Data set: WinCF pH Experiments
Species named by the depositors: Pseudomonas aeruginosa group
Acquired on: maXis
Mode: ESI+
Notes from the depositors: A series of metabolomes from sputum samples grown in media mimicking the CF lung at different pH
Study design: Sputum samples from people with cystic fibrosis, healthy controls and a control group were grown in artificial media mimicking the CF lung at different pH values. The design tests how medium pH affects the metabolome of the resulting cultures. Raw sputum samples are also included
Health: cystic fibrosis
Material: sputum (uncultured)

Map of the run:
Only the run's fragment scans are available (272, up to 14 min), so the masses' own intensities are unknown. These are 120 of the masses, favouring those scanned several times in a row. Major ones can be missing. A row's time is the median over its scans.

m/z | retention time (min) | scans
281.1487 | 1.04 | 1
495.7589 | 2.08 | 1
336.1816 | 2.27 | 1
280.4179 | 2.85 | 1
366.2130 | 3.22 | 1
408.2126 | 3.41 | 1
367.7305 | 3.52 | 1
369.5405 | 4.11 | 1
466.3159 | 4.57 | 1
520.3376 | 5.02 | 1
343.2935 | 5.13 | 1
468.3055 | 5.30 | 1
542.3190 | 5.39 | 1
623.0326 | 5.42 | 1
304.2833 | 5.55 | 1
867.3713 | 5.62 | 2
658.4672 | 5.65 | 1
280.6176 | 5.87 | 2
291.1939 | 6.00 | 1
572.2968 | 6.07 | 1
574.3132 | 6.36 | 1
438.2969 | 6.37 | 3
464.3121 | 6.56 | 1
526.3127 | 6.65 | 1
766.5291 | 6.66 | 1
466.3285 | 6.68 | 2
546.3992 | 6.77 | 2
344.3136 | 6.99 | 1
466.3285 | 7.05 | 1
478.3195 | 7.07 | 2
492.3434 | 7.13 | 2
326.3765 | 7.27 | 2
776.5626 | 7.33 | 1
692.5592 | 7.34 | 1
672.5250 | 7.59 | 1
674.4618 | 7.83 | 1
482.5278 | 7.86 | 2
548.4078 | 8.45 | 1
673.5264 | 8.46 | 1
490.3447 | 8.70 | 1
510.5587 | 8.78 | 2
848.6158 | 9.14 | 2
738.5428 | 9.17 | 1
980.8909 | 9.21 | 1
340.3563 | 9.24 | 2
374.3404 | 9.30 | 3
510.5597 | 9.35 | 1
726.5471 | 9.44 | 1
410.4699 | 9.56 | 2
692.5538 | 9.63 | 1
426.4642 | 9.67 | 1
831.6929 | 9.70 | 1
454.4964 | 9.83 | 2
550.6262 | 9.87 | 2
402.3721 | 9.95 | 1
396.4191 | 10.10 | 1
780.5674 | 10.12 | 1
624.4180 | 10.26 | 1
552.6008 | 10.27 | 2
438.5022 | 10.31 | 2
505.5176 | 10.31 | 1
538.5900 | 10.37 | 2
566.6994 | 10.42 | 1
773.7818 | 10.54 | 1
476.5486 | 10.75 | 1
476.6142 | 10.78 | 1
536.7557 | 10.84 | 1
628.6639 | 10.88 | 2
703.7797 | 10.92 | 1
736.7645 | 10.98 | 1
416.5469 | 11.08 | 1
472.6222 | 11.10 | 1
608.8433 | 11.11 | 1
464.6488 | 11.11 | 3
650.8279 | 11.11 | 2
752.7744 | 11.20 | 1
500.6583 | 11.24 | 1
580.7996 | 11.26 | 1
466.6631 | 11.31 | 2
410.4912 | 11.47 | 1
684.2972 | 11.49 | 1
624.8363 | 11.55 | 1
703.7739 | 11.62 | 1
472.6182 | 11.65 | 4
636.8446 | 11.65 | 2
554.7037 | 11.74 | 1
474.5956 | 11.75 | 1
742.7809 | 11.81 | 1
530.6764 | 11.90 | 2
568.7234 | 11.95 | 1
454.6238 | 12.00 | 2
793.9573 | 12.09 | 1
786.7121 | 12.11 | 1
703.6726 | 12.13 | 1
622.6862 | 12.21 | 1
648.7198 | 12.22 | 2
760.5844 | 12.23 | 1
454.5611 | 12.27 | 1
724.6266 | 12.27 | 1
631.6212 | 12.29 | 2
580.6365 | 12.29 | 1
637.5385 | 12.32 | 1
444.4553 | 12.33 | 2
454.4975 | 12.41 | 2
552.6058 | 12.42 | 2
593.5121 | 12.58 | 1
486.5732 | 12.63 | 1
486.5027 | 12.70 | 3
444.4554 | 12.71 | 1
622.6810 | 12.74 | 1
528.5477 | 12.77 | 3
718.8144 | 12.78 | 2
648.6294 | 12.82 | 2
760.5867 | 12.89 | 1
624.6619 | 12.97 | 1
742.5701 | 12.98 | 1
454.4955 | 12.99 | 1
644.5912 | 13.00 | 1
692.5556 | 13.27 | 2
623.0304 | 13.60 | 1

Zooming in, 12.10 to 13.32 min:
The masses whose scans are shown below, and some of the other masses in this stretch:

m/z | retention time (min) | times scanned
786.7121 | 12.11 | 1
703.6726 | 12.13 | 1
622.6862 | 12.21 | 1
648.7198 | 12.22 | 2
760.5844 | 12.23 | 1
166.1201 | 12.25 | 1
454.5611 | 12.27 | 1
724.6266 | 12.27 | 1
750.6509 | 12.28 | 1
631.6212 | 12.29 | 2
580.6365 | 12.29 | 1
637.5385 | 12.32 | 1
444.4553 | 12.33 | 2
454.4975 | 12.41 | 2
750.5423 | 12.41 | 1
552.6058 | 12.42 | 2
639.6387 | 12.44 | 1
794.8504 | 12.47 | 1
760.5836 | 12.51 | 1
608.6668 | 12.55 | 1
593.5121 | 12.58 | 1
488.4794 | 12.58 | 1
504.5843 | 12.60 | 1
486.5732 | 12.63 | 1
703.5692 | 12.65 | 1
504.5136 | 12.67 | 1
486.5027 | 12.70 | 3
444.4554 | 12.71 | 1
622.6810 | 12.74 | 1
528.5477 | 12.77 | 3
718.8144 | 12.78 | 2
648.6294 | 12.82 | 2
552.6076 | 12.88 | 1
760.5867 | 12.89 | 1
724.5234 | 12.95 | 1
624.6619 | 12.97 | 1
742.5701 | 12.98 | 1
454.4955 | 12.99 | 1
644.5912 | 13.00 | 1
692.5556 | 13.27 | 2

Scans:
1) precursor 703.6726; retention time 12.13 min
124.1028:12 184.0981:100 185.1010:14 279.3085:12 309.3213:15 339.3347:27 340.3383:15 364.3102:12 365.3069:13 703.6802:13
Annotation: Tentative formulas, best first: C45H87N2O3+, score 0.08.

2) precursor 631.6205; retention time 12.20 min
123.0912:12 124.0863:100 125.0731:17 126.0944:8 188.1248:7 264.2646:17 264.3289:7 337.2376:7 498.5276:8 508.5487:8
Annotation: Fragments with one fitting formula: 124.0863 C6H10N3+, 123.0912 C7H11N2+.

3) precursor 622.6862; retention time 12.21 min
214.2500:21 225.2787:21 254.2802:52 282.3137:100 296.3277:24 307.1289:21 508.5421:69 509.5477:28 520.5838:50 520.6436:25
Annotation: Ion formula probably C42H88NO+. Much of the strong signal is not assigned to this ion.

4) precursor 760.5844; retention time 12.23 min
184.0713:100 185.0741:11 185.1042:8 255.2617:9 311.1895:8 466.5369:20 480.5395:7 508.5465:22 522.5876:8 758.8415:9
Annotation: PC 34:1, C42H82NO8P, [M+H]+; phosphatidylcholine by its class-specific fragments.

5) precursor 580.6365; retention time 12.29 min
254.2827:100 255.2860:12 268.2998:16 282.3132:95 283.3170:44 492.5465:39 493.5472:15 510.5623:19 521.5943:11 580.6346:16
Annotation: Ion formula probably C39H82NO+. This scan alone may not settle the call.

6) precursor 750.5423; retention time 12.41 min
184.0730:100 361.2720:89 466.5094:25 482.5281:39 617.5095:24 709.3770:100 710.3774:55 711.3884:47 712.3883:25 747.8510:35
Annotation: Ion formula probably C43H77NO7P+.

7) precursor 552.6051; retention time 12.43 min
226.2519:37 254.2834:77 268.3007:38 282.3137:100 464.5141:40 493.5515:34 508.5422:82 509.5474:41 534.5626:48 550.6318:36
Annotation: Ion formula probably C37H78NO+. This scan alone may not settle the call.

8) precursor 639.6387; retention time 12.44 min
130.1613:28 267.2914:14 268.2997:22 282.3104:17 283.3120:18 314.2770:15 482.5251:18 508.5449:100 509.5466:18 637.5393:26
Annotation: Ion formula probably C40H83N2O3+. Another ion of the same compound would help confirm this.

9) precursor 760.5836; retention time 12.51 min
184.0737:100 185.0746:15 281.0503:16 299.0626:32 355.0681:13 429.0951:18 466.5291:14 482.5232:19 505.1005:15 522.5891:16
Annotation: [M+H]+ of PC 34:1, C42H82NO8P (rule-based lipid annotation).

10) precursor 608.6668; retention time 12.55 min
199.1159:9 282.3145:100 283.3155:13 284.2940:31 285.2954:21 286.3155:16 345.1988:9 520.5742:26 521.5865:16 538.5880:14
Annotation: Ion formula probably C41H86NO+. This scan alone may not settle the call. Estimated probability 0.68.

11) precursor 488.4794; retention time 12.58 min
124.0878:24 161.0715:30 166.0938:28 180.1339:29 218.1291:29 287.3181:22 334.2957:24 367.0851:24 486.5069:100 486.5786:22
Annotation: Ion formula probably C31H63NNaO+. Another ion of the same compound would help confirm this. Much of the strong signal is not assigned to this ion.

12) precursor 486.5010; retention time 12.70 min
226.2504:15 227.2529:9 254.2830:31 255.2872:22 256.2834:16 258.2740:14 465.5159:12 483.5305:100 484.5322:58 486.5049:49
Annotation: Unknown.

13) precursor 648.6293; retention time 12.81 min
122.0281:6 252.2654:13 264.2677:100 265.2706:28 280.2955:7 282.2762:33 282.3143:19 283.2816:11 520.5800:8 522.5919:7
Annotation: ceramide; Cer 18:1;O2/24:1; C42H81NO3; [M+H]+.

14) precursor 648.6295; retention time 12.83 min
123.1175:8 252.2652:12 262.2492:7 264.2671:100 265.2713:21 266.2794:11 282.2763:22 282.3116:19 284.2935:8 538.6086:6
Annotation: Level 3: Cer 18:1;O2/24:1 | C42H81NO3 | [M+H]+. Double-bond positions are not determined.

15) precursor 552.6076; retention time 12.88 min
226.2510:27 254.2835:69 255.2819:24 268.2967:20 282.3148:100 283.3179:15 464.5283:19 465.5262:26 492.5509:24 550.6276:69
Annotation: Ion formula probably C37H78NO+. Estimated probability 0.73.

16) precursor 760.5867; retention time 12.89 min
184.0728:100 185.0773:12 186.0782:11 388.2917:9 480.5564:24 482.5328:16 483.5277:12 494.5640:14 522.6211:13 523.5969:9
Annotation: Level 3: PC 34:1 | C42H82NO8P | [M+H]+.

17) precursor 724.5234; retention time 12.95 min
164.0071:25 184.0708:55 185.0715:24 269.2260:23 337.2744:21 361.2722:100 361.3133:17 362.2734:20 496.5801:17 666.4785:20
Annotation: Ion formula probably C41H75NO7P+. This scan alone may not settle the call.

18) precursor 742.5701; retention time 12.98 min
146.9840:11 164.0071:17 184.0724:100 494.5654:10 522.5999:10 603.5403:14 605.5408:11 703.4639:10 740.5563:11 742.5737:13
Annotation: Tentatively the lipid PC O-34:3 (C42H80NO7P, [M+H]+). Estimated probability 0.58.

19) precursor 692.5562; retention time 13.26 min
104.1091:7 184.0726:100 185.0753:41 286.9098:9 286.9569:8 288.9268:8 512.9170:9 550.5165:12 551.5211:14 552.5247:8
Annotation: [M+H]+ of PC O-30:0, C38H78NO7P (rule-based lipid annotation). Only the total of carbons and double bonds is known.

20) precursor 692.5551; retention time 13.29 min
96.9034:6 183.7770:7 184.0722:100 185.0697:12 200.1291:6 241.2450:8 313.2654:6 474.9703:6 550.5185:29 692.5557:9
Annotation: Level 3: PC O-30:0 | C38H78NO7P | [M+H]+. Only the total of carbons and double bonds is known.

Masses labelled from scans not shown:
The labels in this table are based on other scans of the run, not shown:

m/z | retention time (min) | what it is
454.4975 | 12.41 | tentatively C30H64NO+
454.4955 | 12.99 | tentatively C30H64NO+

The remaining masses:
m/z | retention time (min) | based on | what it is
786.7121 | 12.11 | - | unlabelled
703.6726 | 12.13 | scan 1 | unlabelled
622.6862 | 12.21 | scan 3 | tentatively C42H88NO+ (the spectrum may be mixed)
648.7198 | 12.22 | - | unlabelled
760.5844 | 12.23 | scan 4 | PC 34:1, C42H82NO8P [M+H]+
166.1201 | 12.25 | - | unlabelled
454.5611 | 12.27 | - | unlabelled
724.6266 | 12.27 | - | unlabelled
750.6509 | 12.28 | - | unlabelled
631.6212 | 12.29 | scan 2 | unlabelled
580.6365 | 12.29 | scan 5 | tentatively C39H82NO+
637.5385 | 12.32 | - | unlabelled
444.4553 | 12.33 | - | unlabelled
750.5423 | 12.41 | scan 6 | tentatively C43H77NO7P+
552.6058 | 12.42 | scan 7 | tentatively C37H78NO+
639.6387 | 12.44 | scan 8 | tentatively C40H83N2O3+
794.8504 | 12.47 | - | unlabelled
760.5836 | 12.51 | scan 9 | PC 34:1, C42H82NO8P [M+H]+
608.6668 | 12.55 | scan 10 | tentatively C41H86NO+
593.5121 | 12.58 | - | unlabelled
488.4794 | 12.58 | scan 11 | tentatively C31H63NNaO+ (the spectrum may be mixed)
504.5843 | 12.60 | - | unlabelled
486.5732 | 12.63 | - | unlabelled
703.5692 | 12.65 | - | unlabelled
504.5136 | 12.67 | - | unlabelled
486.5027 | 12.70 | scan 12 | unlabelled
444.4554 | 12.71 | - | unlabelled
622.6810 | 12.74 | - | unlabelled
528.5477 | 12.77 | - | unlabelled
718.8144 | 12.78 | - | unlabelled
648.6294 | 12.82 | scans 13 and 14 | Cer 18:1;O2/24:1, C42H81NO3 [M+H]+
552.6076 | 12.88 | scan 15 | tentatively C37H78NO+
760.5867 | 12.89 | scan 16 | PC 34:1, C42H82NO8P [M+H]+
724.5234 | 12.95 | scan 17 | tentatively C41H75NO7P+
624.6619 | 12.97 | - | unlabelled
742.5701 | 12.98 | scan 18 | tentatively PC O-34:3, C42H80NO7P [M+H]+
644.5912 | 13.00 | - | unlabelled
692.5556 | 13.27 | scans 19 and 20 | PC O-30:0, C38H78NO7P [M+H]+